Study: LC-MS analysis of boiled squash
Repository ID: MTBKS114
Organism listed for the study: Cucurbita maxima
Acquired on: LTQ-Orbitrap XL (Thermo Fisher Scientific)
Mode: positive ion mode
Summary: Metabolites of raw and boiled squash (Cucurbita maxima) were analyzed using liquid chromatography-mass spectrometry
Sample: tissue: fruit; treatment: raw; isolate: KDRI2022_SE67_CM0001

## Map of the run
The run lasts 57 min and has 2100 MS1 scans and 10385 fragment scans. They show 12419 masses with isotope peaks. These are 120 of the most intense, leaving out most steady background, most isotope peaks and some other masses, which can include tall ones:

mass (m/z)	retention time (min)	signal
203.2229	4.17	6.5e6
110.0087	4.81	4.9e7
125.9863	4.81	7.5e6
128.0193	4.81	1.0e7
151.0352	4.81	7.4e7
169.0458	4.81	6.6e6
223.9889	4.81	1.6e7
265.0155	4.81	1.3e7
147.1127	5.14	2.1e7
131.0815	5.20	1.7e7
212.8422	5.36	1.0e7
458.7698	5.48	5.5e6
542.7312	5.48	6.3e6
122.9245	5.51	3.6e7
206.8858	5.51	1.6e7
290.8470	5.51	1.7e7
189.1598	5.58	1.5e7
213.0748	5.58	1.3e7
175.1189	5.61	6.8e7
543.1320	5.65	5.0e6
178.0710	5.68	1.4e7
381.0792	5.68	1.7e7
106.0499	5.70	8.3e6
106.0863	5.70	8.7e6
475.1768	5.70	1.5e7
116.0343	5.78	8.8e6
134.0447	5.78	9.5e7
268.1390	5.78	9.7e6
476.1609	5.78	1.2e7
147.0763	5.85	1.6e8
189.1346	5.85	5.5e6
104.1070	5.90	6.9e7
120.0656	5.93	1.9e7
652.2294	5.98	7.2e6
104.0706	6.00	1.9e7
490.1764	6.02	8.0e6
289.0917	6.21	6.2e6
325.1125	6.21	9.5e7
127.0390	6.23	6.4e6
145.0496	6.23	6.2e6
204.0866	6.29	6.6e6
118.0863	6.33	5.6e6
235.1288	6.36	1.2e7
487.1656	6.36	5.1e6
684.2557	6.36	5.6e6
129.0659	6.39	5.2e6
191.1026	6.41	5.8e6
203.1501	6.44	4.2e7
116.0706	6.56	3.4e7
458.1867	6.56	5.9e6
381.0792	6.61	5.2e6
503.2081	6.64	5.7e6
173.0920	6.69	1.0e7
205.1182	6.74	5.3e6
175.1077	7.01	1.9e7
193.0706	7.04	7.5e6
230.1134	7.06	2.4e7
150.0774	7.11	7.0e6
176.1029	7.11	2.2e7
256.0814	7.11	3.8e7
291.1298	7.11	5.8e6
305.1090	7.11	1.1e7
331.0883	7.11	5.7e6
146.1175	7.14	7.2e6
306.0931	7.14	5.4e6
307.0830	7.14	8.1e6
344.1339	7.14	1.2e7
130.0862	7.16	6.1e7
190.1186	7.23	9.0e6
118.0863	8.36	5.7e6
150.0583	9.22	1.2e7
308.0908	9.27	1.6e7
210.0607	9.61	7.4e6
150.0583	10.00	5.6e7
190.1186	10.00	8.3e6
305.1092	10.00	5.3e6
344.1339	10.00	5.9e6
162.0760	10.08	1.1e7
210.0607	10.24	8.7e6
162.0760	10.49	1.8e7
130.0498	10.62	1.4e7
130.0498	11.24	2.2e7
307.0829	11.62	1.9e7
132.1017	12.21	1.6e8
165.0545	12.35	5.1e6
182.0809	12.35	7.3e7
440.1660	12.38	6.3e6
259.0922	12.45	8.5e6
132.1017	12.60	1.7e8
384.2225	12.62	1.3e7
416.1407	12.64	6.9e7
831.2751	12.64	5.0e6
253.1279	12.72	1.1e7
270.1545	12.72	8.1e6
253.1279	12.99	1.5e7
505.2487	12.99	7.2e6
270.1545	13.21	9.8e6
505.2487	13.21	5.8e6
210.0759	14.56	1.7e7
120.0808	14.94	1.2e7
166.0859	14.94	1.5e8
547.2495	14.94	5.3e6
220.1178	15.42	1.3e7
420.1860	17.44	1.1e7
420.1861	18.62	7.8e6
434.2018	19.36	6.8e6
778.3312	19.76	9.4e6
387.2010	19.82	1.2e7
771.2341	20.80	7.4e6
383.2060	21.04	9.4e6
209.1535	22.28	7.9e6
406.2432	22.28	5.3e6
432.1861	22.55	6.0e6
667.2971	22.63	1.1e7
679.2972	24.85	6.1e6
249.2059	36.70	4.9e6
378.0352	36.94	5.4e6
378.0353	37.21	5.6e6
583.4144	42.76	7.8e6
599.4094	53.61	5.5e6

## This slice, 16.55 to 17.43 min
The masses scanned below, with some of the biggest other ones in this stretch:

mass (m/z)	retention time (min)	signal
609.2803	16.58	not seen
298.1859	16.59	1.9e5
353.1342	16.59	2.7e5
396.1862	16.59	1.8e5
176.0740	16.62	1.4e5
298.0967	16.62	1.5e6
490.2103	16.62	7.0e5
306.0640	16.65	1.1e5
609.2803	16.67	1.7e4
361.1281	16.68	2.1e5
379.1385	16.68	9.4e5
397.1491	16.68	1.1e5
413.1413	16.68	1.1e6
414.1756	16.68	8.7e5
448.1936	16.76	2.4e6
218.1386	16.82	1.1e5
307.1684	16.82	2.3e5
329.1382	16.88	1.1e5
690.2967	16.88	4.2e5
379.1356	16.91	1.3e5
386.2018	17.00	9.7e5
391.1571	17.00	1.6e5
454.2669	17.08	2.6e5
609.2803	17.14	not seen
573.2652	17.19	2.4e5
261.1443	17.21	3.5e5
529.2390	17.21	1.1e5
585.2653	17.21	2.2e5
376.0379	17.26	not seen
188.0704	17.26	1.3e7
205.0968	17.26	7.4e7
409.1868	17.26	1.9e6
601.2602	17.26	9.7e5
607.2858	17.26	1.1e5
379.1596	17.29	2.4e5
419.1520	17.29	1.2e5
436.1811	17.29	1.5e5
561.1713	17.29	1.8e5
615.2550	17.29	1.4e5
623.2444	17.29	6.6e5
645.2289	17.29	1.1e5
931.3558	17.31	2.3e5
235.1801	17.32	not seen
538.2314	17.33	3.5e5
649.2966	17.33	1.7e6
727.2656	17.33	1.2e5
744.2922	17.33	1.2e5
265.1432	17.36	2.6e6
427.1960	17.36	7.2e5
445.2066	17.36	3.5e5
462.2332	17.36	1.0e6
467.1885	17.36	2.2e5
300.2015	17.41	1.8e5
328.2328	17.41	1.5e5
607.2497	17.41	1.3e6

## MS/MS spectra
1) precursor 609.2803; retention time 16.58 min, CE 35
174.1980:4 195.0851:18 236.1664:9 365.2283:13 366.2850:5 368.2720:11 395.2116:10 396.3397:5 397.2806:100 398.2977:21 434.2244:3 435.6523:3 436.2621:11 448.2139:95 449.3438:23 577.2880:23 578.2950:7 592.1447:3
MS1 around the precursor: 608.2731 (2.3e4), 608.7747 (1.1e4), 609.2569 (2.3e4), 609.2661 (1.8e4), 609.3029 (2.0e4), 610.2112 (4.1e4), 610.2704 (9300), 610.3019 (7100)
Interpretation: Best ion formula, uncertain: C33H41N2O9+. This scan alone may not settle the call.

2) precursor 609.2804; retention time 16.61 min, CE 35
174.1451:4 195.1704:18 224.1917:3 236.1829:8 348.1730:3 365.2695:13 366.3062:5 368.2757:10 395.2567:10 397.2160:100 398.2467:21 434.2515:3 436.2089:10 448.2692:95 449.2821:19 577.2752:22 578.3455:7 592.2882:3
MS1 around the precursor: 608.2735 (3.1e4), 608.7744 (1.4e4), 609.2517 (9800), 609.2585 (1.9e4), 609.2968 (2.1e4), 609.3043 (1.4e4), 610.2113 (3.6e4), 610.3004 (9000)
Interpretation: Tentatively Reserpine, COC(=O)C1C2CC3c4[nH]c5cc(OC)ccc5c4CCN3CC2CC(OC(=O)c2cc(OC)c(OC)c(OC)c2)C1OC (C33H40N2O9, [M+H]+). Confidence 0.56. Likely class: Corynanthean-type alkaloids.
Assigned peaks: 398.2467 = C28H32NO+; 449.2821 = C28H37N2O3+
Structure candidates for C33H40N2O9 [M+H]+, most likely first: Reserpine, COC(=O)C1C2CC3c4[nH]c5cc(OC)ccc5c4CCN3CC2CC(OC(=O)c2cc(OC)c(OC)c(OC)c2)C1OC (56%); Methoserpidine, COC(=O)C1C2CC3c4[nH]c5ccc(OC)cc5c4CCN3CC2CC(OC(=O)c2cc(OC)c(OC)c(OC)c2)C1OC (6%); something else (38%)

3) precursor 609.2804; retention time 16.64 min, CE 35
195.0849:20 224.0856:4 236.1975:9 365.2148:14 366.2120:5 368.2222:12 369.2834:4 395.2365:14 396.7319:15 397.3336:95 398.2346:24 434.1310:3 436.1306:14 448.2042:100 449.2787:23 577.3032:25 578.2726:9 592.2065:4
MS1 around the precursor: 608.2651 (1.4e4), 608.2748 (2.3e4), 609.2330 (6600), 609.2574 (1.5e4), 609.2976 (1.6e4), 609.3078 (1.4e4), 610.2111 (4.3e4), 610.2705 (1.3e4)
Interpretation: Tentatively Reserpine, COC(=O)C1C2CC3c4[nH]c5cc(OC)ccc5c4CCN3CC2CC(OC(=O)c2cc(OC)c(OC)c(OC)c2)C1OC (C33H40N2O9, [M+H]+). This scan alone may not settle the call. Confidence 0.56.
Assigned peaks: 195.0849 = C7H15O6+; 365.2148 = C17H33O8+; 366.2120 = C16H32NO8+; 368.2222 = C23H30NO3+; 449.2787 = C28H37N2O3+
Structure candidates for C33H40N2O9 [M+H]+, most likely first: Reserpine, COC(=O)C1C2CC3c4[nH]c5cc(OC)ccc5c4CCN3CC2CC(OC(=O)c2cc(OC)c(OC)c(OC)c2)C1OC (56%); Methoserpidine, COC(=O)C1C2CC3c4[nH]c5ccc(OC)cc5c4CCN3CC2CC(OC(=O)c2cc(OC)c(OC)c(OC)c2)C1OC (22%); something else (22%)

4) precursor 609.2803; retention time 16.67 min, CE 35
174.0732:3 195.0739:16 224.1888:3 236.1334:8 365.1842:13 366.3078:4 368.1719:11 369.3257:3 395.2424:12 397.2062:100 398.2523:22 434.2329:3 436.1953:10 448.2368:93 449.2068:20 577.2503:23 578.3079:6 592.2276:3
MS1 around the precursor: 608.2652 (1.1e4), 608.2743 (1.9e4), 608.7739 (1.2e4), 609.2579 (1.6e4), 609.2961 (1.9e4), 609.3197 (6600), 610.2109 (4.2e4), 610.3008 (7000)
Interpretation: Tentatively Reserpine, COC(=O)C1C2CC3c4[nH]c5cc(OC)ccc5c4CCN3CC2CC(OC(=O)c2cc(OC)c(OC)c(OC)c2)C1OC (C33H40N2O9, [M+H]+). This scan alone may not settle the call. Confidence 0.55.
Assigned peaks: 368.1719 = C18H26NO7+; 436.1953 = C22H30NO8+; 577.2503 = C32H37N2O8+
Structure candidates for C33H40N2O9 [M+H]+, most likely first: Reserpine, COC(=O)C1C2CC3c4[nH]c5cc(OC)ccc5c4CCN3CC2CC(OC(=O)c2cc(OC)c(OC)c(OC)c2)C1OC (55%); Methoserpidine, COC(=O)C1C2CC3c4[nH]c5ccc(OC)cc5c4CCN3CC2CC(OC(=O)c2cc(OC)c(OC)c(OC)c2)C1OC (22%); something else (23%)

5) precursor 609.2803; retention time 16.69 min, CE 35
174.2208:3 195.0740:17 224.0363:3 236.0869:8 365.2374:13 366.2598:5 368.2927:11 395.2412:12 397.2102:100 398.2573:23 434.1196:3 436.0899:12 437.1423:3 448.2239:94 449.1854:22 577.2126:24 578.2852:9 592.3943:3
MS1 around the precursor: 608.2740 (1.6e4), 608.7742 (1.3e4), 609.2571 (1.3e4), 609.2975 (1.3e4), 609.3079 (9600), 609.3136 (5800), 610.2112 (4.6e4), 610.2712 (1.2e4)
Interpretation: Tentatively Reserpine, COC(=O)C1C2CC3c4[nH]c5cc(OC)ccc5c4CCN3CC2CC(OC(=O)c2cc(OC)c(OC)c(OC)c2)C1OC (C33H40N2O9, [M+H]+). Confidence 0.56.
Assigned peaks: 397.2102 = C23H29N2O4+
Structure candidates for C33H40N2O9 [M+H]+, most likely first: Reserpine, COC(=O)C1C2CC3c4[nH]c5cc(OC)ccc5c4CCN3CC2CC(OC(=O)c2cc(OC)c(OC)c(OC)c2)C1OC (56%); something else (44%)

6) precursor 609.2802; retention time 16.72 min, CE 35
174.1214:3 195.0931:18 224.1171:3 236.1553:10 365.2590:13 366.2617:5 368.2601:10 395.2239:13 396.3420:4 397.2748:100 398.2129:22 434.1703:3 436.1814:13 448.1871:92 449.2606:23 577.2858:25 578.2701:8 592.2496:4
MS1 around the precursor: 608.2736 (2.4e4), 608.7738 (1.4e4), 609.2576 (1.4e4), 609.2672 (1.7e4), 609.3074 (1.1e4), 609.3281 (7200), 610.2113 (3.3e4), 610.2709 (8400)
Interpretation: Tentatively Reserpine, COC(=O)C1C2CC3c4[nH]c5cc(OC)ccc5c4CCN3CC2CC(OC(=O)c2cc(OC)c(OC)c(OC)c2)C1OC (C33H40N2O9, [M+H]+). This scan alone may not settle the call. Confidence 0.50.
Assigned peaks: 195.0931 = C13H11N2+; 365.2590 = C24H33N2O+; 368.2601 = C24H34NO2+; 397.2748 = C26H37O3+; 398.2129 = C27H28NO2+
Structure candidates for C33H40N2O9 [M+H]+, most likely first: Reserpine, COC(=O)C1C2CC3c4[nH]c5cc(OC)ccc5c4CCN3CC2CC(OC(=O)c2cc(OC)c(OC)c(OC)c2)C1OC (50%); Methoserpidine, COC(=O)C1C2CC3c4[nH]c5ccc(OC)cc5c4CCN3CC2CC(OC(=O)c2cc(OC)c(OC)c(OC)c2)C1OC (11%); something else (39%)

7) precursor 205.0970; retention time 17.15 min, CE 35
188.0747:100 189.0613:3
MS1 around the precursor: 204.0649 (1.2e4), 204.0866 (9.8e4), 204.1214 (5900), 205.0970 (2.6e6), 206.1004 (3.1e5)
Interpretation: Best ion formula, uncertain: C11H13N2O2+. Some main peaks are unassigned, so the spectrum may be mixed.

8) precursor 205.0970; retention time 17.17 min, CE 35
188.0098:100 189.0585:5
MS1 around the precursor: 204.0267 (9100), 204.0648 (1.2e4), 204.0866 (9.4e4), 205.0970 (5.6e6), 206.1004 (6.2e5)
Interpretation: Best ion formula, uncertain: C11H13N2O2+. This scan alone may not settle the call. Some main peaks are unassigned, so the spectrum may be mixed.

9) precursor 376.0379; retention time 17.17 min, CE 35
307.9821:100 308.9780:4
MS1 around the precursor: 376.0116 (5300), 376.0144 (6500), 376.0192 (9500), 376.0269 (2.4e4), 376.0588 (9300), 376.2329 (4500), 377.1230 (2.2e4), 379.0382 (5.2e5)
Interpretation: Best ion formula, uncertain: C15H17Cl3N3O2+. This scan alone may not settle the call.

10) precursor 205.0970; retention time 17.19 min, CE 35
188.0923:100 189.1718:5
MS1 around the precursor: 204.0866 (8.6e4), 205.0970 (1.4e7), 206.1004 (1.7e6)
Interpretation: Best ion formula, uncertain: C11H13N2O2+. This scan alone may not settle the call. Some main peaks are unassigned, so the spectrum may be mixed.

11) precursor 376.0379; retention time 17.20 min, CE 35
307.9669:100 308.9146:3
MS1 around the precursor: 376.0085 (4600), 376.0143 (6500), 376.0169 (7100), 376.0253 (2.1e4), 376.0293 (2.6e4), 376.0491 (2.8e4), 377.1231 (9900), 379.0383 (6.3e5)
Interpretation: [M+H]+ of C15H16Cl3N3O2; a weak lead is Prochloraz, CCCN(CCOc1c(Cl)cc(Cl)cc1Cl)C(=O)n1ccnc1 or something close to it. Confidence 0.66.
Structure candidates for C15H16Cl3N3O2 [M+H]+, most likely first: Prochloraz, CCCN(CCOc1c(Cl)cc(Cl)cc1Cl)C(=O)n1ccnc1 (47%); something else (53%)

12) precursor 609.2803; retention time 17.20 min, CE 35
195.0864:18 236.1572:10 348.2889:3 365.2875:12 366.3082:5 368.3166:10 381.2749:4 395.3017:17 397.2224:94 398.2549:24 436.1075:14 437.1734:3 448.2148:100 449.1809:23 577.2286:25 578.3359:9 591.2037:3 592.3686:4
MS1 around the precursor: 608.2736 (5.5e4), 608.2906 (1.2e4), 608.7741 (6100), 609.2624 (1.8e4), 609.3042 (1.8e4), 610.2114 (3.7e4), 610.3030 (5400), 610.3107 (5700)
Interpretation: [M+H]+ of C33H40N2O9; probably Reserpine, COC(=O)C1C2CC3c4[nH]c5cc(OC)ccc5c4CCN3CC2CC(OC(=O)c2cc(OC)c(OC)c(OC)c2)C1OC or a near isomer. This scan alone may not settle the call. Confidence 0.80.
Assigned peaks: 195.0864 = C7H15O6+; 365.2875 = C26H37O+; 397.2224 = C21H33O7+; 449.1809 = C23H29O9+
Structure candidates for C33H40N2O9 [M+H]+, most likely first: Reserpine, COC(=O)C1C2CC3c4[nH]c5cc(OC)ccc5c4CCN3CC2CC(OC(=O)c2cc(OC)c(OC)c(OC)c2)C1OC (45%); Methoserpidine, COC(=O)C1C2CC3c4[nH]c5ccc(OC)cc5c4CCN3CC2CC(OC(=O)c2cc(OC)c(OC)c(OC)c2)C1OC (17%); COC(=O)C1C2CC3c4[nH]c5cc(CO)ccc5c4CCN3CC2CC(OC(=O)c2cc(OC)c(OC)c(OC)c2)C1OC (3%); something else (35%)

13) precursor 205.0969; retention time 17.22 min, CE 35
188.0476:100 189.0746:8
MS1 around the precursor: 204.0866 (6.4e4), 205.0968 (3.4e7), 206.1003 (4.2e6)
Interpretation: Best ion formula, uncertain: C11H13N2O2+. This scan alone may not settle the call. Some main peaks are unassigned, so the spectrum may be mixed.

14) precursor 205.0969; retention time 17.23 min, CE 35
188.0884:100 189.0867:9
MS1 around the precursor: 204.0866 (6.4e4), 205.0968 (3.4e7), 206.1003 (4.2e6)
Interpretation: Best ion formula, uncertain: C11H13N2O2+. This scan alone may not settle the call. Some main peaks are unassigned, so the spectrum may be mixed.

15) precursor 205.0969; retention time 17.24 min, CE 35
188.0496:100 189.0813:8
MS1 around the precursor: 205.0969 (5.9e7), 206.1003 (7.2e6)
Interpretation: Best ion formula, uncertain: C11H13N2O2+. This scan alone may not settle the call. Some main peaks are unassigned, so the spectrum may be mixed.

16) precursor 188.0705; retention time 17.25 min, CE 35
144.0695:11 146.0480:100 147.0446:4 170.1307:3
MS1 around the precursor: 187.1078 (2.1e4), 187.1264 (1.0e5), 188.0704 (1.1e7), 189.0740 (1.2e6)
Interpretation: Best ion formula, uncertain: C11H10NO2+. Another ion of the same compound would help confirm this. Some main peaks are unassigned, so the spectrum may be mixed.

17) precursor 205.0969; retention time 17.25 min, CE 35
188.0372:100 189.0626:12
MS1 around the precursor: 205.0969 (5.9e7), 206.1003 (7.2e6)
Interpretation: Best ion formula, uncertain: C11H13N2O2+. This scan alone may not settle the call. Some main peaks are unassigned, so the spectrum may be mixed.

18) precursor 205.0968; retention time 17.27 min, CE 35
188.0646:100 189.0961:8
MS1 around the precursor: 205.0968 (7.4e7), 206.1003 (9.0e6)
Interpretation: Best ion formula, uncertain: C11H13N2O2+. This scan alone may not settle the call. Some main peaks are unassigned, so the spectrum may be mixed.

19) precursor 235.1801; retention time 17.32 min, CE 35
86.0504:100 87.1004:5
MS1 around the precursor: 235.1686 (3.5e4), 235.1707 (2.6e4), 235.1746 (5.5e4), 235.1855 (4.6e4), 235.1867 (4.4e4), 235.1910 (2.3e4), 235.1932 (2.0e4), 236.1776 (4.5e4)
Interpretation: Best ion formula, uncertain: C14H23N2O+. Some main peaks are unassigned, so the spectrum may be mixed.

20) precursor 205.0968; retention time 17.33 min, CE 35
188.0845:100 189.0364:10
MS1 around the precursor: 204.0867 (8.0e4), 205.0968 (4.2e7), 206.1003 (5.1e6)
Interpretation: Best ion formula, uncertain: C11H13N2O2+. This scan alone may not settle the call. Some main peaks are unassigned, so the spectrum may be mixed.

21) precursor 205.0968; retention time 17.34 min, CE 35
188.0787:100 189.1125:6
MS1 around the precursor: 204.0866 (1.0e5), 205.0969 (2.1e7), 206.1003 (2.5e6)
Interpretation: Best ion formula, uncertain: C11H13N2O2+. This scan alone may not settle the call. Some main peaks are unassigned, so the spectrum may be mixed.

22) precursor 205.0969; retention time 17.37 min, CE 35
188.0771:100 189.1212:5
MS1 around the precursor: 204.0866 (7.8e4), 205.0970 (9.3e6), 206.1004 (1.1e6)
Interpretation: Best ion formula, uncertain: C11H13N2O2+. This scan alone may not settle the call. Some main peaks are unassigned, so the spectrum may be mixed.

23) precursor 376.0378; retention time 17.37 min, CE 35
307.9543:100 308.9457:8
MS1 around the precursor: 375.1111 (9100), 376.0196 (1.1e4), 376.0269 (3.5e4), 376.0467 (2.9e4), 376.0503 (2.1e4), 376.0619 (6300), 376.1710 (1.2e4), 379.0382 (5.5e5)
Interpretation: Best ion formula, uncertain: C15H17Cl3N3O2+. This scan alone may not settle the call. Some main peaks are unassigned, so the spectrum may be mixed.

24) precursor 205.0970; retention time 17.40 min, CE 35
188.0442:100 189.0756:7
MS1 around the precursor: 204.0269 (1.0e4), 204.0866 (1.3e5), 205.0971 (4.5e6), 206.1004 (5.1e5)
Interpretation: Composition C11H13N2O2+; not identified further. This scan alone may not settle the call. Some main peaks are unassigned, so the spectrum may be mixed.

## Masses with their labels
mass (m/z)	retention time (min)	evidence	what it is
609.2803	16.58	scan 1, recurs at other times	tentatively C33H41N2O9+ (not in the survey scan, so doubtful) (perhaps background, or a peak's tail)
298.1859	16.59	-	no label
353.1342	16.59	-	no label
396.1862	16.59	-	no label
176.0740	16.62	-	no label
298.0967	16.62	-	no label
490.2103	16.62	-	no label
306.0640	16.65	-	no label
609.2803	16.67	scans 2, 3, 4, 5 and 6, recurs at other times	tentatively Reserpine, C33H40N2O9 [M+H]+, often an added standard (perhaps background, or a peak's tail)
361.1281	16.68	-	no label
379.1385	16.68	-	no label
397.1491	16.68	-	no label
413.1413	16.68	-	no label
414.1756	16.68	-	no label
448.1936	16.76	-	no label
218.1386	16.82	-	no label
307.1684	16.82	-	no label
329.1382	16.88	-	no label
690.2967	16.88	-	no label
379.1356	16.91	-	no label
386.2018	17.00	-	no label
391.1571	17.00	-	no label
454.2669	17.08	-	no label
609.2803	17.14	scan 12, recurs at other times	likely Reserpine or an isomer, C33H40N2O9 [M+H]+, often an added standard (not in the survey scan, so doubtful) (perhaps background, or a peak's tail)
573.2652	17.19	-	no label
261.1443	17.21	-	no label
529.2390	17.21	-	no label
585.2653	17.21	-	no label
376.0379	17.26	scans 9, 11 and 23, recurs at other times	tentatively Prochloraz or an isomer, C15H16Cl3N3O2 [M+H]+ (not in the survey scan, so doubtful) (perhaps background, or a peak's tail)
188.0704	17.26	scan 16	tentatively C11H10NO2+ (the spectrum may be mixed)
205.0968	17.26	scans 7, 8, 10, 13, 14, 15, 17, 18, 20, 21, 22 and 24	tentatively C11H13N2O2+ (the spectrum may be mixed)
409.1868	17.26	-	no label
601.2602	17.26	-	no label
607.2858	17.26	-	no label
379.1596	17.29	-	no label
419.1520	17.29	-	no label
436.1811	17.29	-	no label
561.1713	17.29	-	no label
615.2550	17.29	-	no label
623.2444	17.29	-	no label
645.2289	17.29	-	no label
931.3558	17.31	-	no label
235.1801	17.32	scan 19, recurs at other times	tentatively C14H23N2O+ (the spectrum may be mixed) (not in the survey scan, so doubtful) (perhaps background, or a peak's tail)
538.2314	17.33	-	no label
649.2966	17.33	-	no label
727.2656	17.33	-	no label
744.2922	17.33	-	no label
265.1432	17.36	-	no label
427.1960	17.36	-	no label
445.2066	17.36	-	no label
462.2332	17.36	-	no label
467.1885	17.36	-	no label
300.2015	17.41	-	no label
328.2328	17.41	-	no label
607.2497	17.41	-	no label